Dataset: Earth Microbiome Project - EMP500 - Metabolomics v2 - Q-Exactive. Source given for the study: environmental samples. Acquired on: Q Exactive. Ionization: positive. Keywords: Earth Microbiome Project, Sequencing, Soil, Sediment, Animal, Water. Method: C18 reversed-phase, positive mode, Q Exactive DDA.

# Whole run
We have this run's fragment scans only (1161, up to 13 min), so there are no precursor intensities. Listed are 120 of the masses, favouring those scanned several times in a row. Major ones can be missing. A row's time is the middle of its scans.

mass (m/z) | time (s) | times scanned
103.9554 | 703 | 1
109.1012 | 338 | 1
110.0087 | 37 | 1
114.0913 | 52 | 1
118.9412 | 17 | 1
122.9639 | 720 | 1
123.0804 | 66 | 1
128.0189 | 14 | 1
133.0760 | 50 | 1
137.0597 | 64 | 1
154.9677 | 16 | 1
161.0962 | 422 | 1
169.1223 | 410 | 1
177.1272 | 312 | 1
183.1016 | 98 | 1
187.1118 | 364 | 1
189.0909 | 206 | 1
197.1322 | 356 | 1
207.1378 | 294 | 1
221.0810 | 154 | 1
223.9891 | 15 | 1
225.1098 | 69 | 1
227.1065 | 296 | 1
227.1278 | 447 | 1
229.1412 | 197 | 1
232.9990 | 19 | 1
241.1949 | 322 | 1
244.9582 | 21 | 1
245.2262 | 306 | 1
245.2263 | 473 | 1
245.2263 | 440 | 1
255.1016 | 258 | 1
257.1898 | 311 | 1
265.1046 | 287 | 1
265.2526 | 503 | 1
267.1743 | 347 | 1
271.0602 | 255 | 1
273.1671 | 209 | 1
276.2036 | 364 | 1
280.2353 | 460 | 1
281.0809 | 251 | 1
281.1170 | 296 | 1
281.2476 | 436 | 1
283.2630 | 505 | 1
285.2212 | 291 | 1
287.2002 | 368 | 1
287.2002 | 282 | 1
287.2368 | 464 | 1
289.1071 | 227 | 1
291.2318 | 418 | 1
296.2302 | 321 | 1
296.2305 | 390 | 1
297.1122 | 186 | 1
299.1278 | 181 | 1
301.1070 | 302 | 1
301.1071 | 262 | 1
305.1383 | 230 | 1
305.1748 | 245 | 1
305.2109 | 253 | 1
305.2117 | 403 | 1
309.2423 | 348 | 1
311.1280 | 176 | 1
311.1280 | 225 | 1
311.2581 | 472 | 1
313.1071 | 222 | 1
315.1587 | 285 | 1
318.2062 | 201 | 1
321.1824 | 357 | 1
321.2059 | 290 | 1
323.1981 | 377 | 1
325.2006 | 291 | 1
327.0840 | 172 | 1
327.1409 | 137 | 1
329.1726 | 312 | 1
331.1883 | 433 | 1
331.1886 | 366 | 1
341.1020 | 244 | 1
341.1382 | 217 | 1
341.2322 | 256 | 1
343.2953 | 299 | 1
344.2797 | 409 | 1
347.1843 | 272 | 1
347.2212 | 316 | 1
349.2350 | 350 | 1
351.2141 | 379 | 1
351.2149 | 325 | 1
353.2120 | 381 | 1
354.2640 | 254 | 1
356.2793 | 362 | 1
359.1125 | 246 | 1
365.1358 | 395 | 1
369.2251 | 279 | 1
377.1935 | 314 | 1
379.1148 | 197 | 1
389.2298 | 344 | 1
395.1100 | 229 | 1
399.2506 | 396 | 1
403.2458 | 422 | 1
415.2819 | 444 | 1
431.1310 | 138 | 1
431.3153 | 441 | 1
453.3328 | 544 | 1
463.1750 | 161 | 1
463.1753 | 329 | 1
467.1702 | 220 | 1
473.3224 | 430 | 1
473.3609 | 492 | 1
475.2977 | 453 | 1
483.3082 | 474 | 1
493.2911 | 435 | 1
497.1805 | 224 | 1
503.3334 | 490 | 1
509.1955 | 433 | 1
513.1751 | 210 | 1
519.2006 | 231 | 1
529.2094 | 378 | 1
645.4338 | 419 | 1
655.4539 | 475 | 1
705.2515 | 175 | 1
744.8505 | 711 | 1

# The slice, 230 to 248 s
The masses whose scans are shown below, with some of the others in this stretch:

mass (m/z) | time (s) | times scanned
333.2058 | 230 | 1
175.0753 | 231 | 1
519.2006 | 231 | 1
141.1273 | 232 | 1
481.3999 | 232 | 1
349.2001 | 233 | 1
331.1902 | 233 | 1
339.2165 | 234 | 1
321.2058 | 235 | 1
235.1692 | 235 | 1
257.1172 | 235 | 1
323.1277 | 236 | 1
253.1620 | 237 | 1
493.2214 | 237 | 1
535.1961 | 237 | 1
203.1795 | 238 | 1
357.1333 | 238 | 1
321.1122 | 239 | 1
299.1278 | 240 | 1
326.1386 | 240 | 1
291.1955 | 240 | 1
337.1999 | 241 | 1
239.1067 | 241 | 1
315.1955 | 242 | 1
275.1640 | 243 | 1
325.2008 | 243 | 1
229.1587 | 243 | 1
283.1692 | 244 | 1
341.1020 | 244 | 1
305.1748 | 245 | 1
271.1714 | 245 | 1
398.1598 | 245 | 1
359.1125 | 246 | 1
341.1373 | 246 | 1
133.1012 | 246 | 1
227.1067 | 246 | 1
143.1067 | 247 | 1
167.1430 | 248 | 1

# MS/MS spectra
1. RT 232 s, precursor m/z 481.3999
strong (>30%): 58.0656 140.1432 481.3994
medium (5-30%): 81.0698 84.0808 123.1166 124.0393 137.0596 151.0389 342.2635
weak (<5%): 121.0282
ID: Level 3: C28H52N2O4 | [M+H]+ | Bis(2,2,6,6-tetramethyl-4-piperidyl)sebacate or isomer | CC1(C)CC(OC(=O)CCCCCCCCC(=O)OC2CC(C)(C)NC(C)(C)C2)CC(C)(C)N1. Belongs to Lipids and lipid-like molecules / Fatty Acyls.
Assigned peaks: 481.3994 precursor; 342.2635 C19H36NO4+; 140.1432 C9H18N+; 123.1166 C9H15+; 84.0808 C5H10N+; 81.0698 C6H9+; 58.0656 C3H8N+

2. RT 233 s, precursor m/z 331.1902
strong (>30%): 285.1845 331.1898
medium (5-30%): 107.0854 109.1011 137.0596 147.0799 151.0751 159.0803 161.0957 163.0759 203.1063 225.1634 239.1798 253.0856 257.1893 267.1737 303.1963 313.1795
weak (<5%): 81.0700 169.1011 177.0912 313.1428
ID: Ion formula C20H27O4+; adduct and structure open. Estimated probability 1.00.
Assigned peaks: 331.1898 precursor; 313.1795 C20H25O3+; 303.1963 C19H27O3+; 285.1845 C19H25O2+; 267.1737 C19H23O+; 257.1893 C18H25O+; 239.1798 C18H23+; 225.1634 C17H21+; 203.1063 C13H15O2+; 177.0912 C11H13O2+; 169.1011 C13H13+; 163.0759 C10H11O2+; 161.0957 C11H13O+; 159.0803 C11H11O+; 151.0751 C9H11O2+; 147.0799 C10H11O+; 137.0596 C8H9O2+; 109.1011 C8H13+; 107.0854 C8H11+; 81.0700 C6H9+

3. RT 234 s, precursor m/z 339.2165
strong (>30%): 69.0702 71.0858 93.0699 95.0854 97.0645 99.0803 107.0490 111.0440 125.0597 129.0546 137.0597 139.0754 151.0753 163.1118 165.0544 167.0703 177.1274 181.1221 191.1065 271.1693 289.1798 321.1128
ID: Ion formula C19H31O5+; adduct and structure open. Estimated probability 0.97.
Assigned peaks: 289.1798 C18H25O3+; 271.1693 C18H23O2+; 191.1065 C12H15O2+; 181.1221 C11H17O2+; 177.1274 C12H17O+; 167.0703 C9H11O3+; 165.0544 C9H9O3+; 163.1118 C11H15O+; 151.0753 C9H11O2+; 139.0754 C8H11O2+; 137.0597 C8H9O2+; 129.0546 C6H9O3+; 125.0597 C7H9O2+; 111.0440 C6H7O2+; 107.0490 C7H7O+; 99.0803 C6H11O+; 97.0645 C6H9O+; 95.0854 C7H11+; 93.0699 C7H9+; 71.0858 C5H11+; 69.0702 C5H9+

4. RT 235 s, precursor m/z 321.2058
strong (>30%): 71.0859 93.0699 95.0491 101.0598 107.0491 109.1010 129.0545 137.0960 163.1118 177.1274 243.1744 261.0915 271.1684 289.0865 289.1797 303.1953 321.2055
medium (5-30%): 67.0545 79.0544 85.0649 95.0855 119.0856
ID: Ion formula C19H29O4+; adduct and structure open. Estimated probability 0.98.
Assigned peaks: 321.2055 precursor; 303.1953 C19H27O3+; 289.1797 C18H25O3+; 271.1684 C18H23O2+; 243.1744 C17H23O+; 177.1274 C12H17O+; 163.1118 C11H15O+; 137.0960 C9H13O+; 129.0545 C6H9O3+; 119.0856 C9H11+; 109.1010 C8H13+; 107.0491 C7H7O+; 101.0598 C5H9O2+; 95.0855 C7H11+; 95.0491 C6H7O+; 93.0699 C7H9+; 85.0649 C5H9O+; 79.0544 C6H7+; 71.0859 C5H11+; 67.0545 C5H7+

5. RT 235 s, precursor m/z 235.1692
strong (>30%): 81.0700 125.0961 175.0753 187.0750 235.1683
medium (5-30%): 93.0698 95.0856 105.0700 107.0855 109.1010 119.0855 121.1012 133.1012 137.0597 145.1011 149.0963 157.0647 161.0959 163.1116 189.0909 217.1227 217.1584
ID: Ion formula C15H23O2+; adduct and structure open. Estimated probability 1.00.
Assigned peaks: 235.1683 precursor; 217.1584 C15H21O+; 163.1116 C11H15O+; 161.0959 C11H13O+; 149.0963 C10H13O+; 145.1011 C11H13+; 137.0597 C8H9O2+; 133.1012 C10H13+; 125.0961 C8H13O+; 119.0855 C9H11+; 109.1010 C8H13+; 107.0855 C8H11+; 105.0700 C8H9+; 95.0856 C7H11+; 93.0698 C7H9+; 81.0700 C6H9+

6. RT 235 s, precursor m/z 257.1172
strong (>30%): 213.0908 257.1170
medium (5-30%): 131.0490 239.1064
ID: Ion formula C16H17O3+; adduct and structure open. Estimated probability 1.00.
Assigned peaks: 257.1170 precursor; 239.1064 C16H15O2+; 213.0908 C14H13O2+; 131.0490 C9H7O+

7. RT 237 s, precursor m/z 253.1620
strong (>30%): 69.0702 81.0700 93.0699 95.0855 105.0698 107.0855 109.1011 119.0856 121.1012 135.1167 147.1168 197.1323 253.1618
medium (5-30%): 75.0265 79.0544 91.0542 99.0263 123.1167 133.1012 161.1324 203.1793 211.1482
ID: By mass alone: 161.1324 C12H17+, 147.1168 C11H15+, 135.1167 C10H15+, 133.1012 C10H13+, 123.1167 C9H15+, 119.0856 C9H11+, 109.1011 C8H13+, 107.0855 C8H11+, 105.0698 C8H9+, 95.0855 C7H11+, 93.0699 C7H9+, 91.0542 C7H7+, 81.0700 C6H9+, 79.0544 C6H7+, 69.0702 C5H9+. Possible markers: 91.0542 (benzyl or tropylium).

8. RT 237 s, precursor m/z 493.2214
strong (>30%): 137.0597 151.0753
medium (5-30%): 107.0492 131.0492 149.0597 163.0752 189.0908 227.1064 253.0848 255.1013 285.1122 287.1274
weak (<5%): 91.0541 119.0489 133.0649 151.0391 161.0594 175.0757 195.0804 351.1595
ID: Ion formula probably C29H33O7+. Estimated probability 0.81.
Assigned peaks: 351.1595 C22H23O4+; 287.1274 C17H19O4+; 285.1122 C17H17O4+; 255.1013 C16H15O3+; 227.1064 C15H15O2+; 189.0908 C12H13O2+; 163.0752 C10H11O2+; 161.0594 C10H9O2+; 151.0753 C9H11O2+; 151.0391 C8H7O3+; 149.0597 C9H9O2+; 137.0597 C8H9O2+; 133.0649 C9H9O+; 131.0492 C9H7O+; 107.0492 C7H7O+

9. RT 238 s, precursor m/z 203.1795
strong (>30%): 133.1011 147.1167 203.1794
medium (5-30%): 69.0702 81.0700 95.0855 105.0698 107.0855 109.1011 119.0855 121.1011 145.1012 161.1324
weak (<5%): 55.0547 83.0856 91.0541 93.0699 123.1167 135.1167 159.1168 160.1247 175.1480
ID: Ion formula C15H23+; adduct and structure open. Estimated probability 1.00.
Assigned peaks: 203.1794 precursor; 175.1480 C13H19+; 161.1324 C12H17+; 160.1247 C12H16+•; 159.1168 C12H15+; 147.1167 C11H15+; 145.1012 C11H13+; 135.1167 C10H15+; 133.1011 C10H13+; 123.1167 C9H15+; 119.0855 C9H11+; 109.1011 C8H13+; 107.0855 C8H11+; 105.0698 C8H9+; 95.0855 C7H11+; 93.0699 C7H9+; 91.0541 C7H7+; 83.0856 C6H11+; 81.0700 C6H9+; 69.0702 C5H9+; 55.0547 C4H7+

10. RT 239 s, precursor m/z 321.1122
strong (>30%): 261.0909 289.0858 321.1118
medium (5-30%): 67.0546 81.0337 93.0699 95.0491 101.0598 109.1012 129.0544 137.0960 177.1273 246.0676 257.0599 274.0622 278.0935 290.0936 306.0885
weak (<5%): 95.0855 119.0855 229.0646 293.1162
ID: Ion formula C20H17O4+; adduct and structure open. Estimated probability 1.00.
Assigned peaks: 321.1118 precursor; 306.0885 C19H14O4+•; 293.1162 C19H17O3+; 290.0936 C19H14O3+•; 289.0858 C19H13O3+; 278.0935 C18H14O3+•; 274.0622 C18H10O3+•; 261.0909 C18H13O2+; 246.0676 C17H10O2+•; 229.0646 C17H9O+; 129.0544 C6H9O3+; 119.0855 C9H11+; 101.0598 C5H9O2+; 95.0491 C6H7O+; 93.0699 C7H9+; 81.0337 C5H5O+; 67.0546 C5H7+

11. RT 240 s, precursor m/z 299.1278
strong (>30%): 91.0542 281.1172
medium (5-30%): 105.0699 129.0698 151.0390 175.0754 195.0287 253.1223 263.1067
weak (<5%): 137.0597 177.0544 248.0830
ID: Ion C18H19O4+, likely [M+H]+ of C18H18O4; structure open. Estimated probability 0.92.
Assigned peaks: 281.1172 C18H17O3+; 263.1067 C18H15O2+; 253.1223 C17H17O2+; 175.0754 C11H11O2+; 151.0390 C8H7O3+; 129.0698 C10H9+; 105.0699 C8H9+; 91.0542 C7H7+
Chance of each structure for C18H18O4 [M+H]+: COc1cc(O)c2c(c1)CC(CCc1ccccc1)OC2=O (in silico) (0.20); other (0.80)

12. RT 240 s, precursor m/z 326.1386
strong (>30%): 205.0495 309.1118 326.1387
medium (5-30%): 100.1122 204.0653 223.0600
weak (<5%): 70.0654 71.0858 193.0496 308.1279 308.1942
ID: Ion formula C19H20NO4+; adduct and structure open. Estimated probability 0.99.
Assigned peaks: 326.1387 precursor; 309.1118 C19H17O4+; 308.1279 C19H18NO3+; 205.0495 C11H9O4+; 204.0653 C11H10NO3+

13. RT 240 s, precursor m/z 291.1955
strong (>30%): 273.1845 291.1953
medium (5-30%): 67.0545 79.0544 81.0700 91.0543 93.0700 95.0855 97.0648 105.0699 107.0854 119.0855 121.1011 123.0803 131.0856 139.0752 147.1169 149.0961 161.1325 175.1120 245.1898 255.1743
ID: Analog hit: Prostaglandin A1 | CCCCCC(O)C=CC1C=CC(=O)C1CCCCCCC(=O)O | [M+H-H2O]+ | delta -28.0313 | -C2H4. Ion formula C18H27O3+. The link is tentative.
Assigned peaks: 291.1953 precursor; 273.1845 C18H25O2+; 255.1743 C18H23O+; 245.1898 C17H25O+; 175.1120 C12H15O+; 161.1325 C12H17+; 147.1169 C11H15+; 131.0856 C10H11+; 123.0803 C8H11O+; 119.0855 C9H11+; 107.0854 C8H11+; 105.0699 C8H9+; 95.0855 C7H11+; 93.0700 C7H9+; 91.0543 C7H7+; 81.0700 C6H9+; 79.0544 C6H7+; 67.0545 C5H7+

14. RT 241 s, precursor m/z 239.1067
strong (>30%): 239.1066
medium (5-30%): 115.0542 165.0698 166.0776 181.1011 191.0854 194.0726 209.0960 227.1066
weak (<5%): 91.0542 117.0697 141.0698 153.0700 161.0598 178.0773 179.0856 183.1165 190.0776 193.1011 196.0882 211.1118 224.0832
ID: Ion formula C16H15O2+; adduct and structure open. Estimated probability 0.99.
Assigned peaks: 239.1066 precursor; 224.0832 C15H12O2+•; 211.1118 C15H15O+; 209.0960 C15H13O+; 196.0882 C14H12O+•; 194.0726 C14H10O+•; 193.1011 C15H13+; 191.0854 C15H11+; 190.0776 C15H10+•; 183.1165 C14H15+; 181.1011 C14H13+; 179.0856 C14H11+; 166.0776 C13H10+•; 165.0698 C13H9+; 161.0598 C10H9O2+; 153.0700 C12H9+; 141.0698 C11H9+; 117.0697 C9H9+; 115.0542 C9H7+; 91.0542 C7H7+

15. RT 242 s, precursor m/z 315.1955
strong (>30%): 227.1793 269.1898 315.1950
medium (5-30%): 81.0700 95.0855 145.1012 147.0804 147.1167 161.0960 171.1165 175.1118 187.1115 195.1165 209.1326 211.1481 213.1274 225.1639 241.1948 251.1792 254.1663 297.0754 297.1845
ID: Ion formula C20H27O3+; adduct and structure open. Estimated probability 1.00. Class: Prenol lipids.
Assigned peaks: 315.1950 precursor; 297.1845 C20H25O2+; 269.1898 C19H25O+; 254.1663 C18H22O+•; 251.1792 C19H23+; 241.1948 C18H25+; 227.1793 C17H23+; 225.1639 C17H21+; 213.1274 C15H17O+; 211.1481 C16H19+; 209.1326 C16H17+; 195.1165 C15H15+; 187.1115 C13H15O+; 175.1118 C12H15O+; 171.1165 C13H15+; 161.0960 C11H13O+; 147.1167 C11H15+; 147.0804 C10H11O+; 145.1012 C11H13+; 95.0855 C7H11+; 81.0700 C6H9+

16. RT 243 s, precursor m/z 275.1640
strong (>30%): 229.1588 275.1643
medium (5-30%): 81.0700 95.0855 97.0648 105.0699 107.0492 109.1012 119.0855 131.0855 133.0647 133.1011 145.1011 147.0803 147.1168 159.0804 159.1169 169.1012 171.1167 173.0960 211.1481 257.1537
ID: Level 3: related to the [M+H-H2O]+ ion of 7-hydroxy-1,4a-dimethyl-9-oxo-7-propan-2-yl-2,3,4,4b,5,6,10,10a-octahydrophenanthrene-1-carboxylic acid, CC(C)C1(O)C=C2C(=O)CC3C(C)(C(=O)O)CCCC3(C)C2CC1, with -C3H6 (-42.0470 Da). That gives C17H23O3+. The link is tentative.
Assigned peaks: 275.1643 precursor; 257.1537 C17H21O2+; 229.1588 C16H21O+; 211.1481 C16H19+; 173.0960 C12H13O+; 171.1167 C13H15+; 169.1012 C13H13+; 159.1169 C12H15+; 159.0804 C11H11O+; 147.1168 C11H15+; 147.0803 C10H11O+; 145.1011 C11H13+; 133.1011 C10H13+; 133.0647 C9H9O+; 131.0855 C10H11+; 119.0855 C9H11+; 109.1012 C8H13+; 107.0492 C7H7O+; 105.0699 C8H9+; 95.0855 C7H11+; 81.0700 C6H9+

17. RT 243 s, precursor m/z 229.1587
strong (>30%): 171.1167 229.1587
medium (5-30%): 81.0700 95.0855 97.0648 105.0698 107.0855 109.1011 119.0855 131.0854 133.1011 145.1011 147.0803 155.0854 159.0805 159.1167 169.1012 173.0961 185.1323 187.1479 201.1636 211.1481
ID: Ion formula C16H21O+; adduct and structure open. Estimated probability 1.00.
Assigned peaks: 229.1587 precursor; 211.1481 C16H19+; 201.1636 C15H21+; 187.1479 C14H19+; 185.1323 C14H17+; 173.0961 C12H13O+; 171.1167 C13H15+; 169.1012 C13H13+; 159.1167 C12H15+; 159.0805 C11H11O+; 155.0854 C12H11+; 147.0803 C10H11O+; 145.1011 C11H13+; 133.1011 C10H13+; 131.0854 C10H11+; 119.0855 C9H11+; 109.1011 C8H13+; 107.0855 C8H11+; 105.0698 C8H9+; 97.0648 C6H9O+; 95.0855 C7H11+; 81.0700 C6H9+

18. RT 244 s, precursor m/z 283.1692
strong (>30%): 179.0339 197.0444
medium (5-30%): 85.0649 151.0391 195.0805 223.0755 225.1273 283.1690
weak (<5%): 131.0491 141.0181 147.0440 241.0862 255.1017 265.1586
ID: Ion formula C19H23O2+; adduct and structure open. This scan alone may not settle the call. Some main peaks are unassigned, so the spectrum may be mixed.

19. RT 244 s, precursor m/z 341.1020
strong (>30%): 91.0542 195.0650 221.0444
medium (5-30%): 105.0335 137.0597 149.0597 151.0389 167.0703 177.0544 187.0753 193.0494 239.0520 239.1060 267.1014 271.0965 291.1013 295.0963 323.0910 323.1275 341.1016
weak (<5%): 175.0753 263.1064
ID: Ion formula C19H17O6+; adduct and structure open. Estimated probability 0.94.
Assigned peaks: 341.1016 precursor; 323.0910 C19H15O5+; 295.0963 C18H15O4+; 271.0965 C16H15O4+; 267.1014 C17H15O3+; 263.1064 C18H15O2+; 239.1060 C16H15O2+; 221.0444 C11H9O5+; 195.0650 C10H11O4+; 193.0494 C10H9O4+; 187.0753 C12H11O2+; 177.0544 C10H9O3+; 175.0753 C11H11O2+; 167.0703 C9H11O3+; 151.0389 C8H7O3+; 149.0597 C9H9O2+; 137.0597 C8H9O2+; 105.0335 C7H5O+; 91.0542 C7H7+

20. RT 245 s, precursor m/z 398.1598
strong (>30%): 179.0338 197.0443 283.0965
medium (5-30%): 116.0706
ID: Ion C22H24NO6+, likely [M+H]+ of C22H23NO6; structure open. Estimated probability 0.71.
Assigned peaks: 283.0965 C17H15O4+; 197.0443 C9H9O5+; 179.0338 C9H7O4+; 116.0706 C5H10NO2+
Chance of each structure for C22H23NO6 [M+H]+: Cc1coc2c(C)c3oc(=O)c(CCC(=O)N4CCCC4C(=O)O)c(C)c3cc12 (0.43); Cc1oc2cc3oc(=O)c(CCC(=O)N4CCCC4C(=O)O)c(C)c3cc2c1C (0.11); other (0.46)

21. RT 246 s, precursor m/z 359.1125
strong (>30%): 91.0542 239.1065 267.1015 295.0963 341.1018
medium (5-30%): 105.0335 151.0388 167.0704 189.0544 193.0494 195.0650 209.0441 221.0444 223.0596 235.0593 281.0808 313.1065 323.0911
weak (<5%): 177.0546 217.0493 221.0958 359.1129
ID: Ion formula C19H19O7+; adduct and structure open. Estimated probability 1.00.
Assigned peaks: 359.1129 precursor; 341.1018 C19H17O6+; 323.0911 C19H15O5+; 313.1065 C18H17O5+; 295.0963 C18H15O4+; 281.0808 C17H13O4+; 267.1015 C17H15O3+; 239.1065 C16H15O2+; 235.0593 C12H11O5+; 223.0596 C11H11O5+; 221.0444 C11H9O5+; 217.0493 C12H9O4+; 209.0441 C10H9O5+; 195.0650 C10H11O4+; 193.0494 C10H9O4+; 189.0544 C11H9O3+; 177.0546 C10H9O3+; 167.0704 C9H11O3+; 151.0388 C8H7O3+; 105.0335 C7H5O+; 91.0542 C7H7+

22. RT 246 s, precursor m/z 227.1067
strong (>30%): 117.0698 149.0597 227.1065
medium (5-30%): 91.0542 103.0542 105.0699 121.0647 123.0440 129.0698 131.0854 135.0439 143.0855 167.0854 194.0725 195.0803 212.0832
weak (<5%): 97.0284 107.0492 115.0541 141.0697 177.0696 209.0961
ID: [M+H]+ of C15H14O2; a weak lead is Pinosylvin methyl ether, COc1cc(O)cc(C=Cc2ccccc2)c1 or something close to it. Estimated probability 0.51. Class: Stilbenes.
Assigned peaks: 227.1065 precursor; 212.0832 C14H12O2+•; 209.0961 C15H13O+; 195.0803 C14H11O+; 194.0725 C14H10O+•; 177.0696 C14H9+; 167.0854 C13H11+; 149.0597 C9H9O2+; 143.0855 C11H11+; 141.0697 C11H9+; 135.0439 C8H7O2+; 131.0854 C10H11+; 129.0698 C10H9+; 123.0440 C7H7O2+; 121.0647 C8H9O+; 117.0698 C9H9+; 115.0541 C9H7+; 107.0492 C7H7O+; 105.0699 C8H9+; 103.0542 C8H7+; 97.0284 C5H5O2+; 91.0542 C7H7+
Chance of each structure for C15H14O2 [M+H]+: Pinosylvin methyl ether, COc1cc(O)cc(C=Cc2ccccc2)c1 (0.38); C=C1C(OC)=CC(=O)C1C=Cc1ccccc1 (0.04); 5-methoxy-2-[(E)-2-phenylethenyl]phenol, COc1ccc(C=Cc2ccccc2)c(O)c1 (0.03); other (0.55)

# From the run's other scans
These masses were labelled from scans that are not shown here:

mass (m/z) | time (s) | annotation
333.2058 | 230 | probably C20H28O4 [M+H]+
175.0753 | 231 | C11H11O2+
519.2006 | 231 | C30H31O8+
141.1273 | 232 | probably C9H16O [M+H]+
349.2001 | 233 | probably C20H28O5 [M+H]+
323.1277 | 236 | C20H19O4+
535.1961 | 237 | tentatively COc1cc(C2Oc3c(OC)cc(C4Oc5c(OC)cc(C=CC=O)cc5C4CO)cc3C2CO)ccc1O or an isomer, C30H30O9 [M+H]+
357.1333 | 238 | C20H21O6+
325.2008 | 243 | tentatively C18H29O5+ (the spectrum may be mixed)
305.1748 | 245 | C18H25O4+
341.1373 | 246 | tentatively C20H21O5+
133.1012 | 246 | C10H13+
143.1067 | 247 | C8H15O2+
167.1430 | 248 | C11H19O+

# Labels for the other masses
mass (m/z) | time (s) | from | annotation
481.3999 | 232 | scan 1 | tentatively Bis(2,2,6,6-tetramethyl-4-piperidyl)sebacate or an isomer, C28H52N2O4 [M+H]+, usually a lab contaminant
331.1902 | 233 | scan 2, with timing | probably [M+H-H2O]+ of the molecule that gives 349.2001 (C20H28O5)
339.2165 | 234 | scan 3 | C19H31O5+
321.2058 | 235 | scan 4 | C19H29O4+
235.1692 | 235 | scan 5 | C15H23O2+
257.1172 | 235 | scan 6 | C16H17O3+
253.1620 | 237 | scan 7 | unknown
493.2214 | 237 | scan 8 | tentatively C29H33O7+
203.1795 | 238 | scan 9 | C15H23+
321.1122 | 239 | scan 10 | C20H17O4+
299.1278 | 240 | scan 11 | probably C18H18O4 [M+H]+
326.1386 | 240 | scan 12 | C19H20NO4+
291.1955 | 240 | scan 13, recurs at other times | C18H27O3+ (perhaps background, or a peak's tail)
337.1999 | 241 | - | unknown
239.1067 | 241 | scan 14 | C16H15O2+
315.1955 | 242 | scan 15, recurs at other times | C20H27O3+ (perhaps background, or a peak's tail)
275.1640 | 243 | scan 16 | C17H23O3+
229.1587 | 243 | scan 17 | C16H21O+
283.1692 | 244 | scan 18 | probably C19H23O2+ (the spectrum may be mixed)
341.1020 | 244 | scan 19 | C19H17O6+
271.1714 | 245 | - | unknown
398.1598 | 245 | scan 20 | probably C22H23NO6 [M+H]+
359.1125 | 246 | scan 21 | C19H19O7+
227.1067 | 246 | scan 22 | tentatively Pinosylvin methyl ether or an isomer, C15H14O2 [M+H]+

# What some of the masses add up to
- At 233 s, 2 masses probably come from one molecule, C20H28O5: 349.2001 [M+H]+ and 331.1902 [M+H-H2O]+.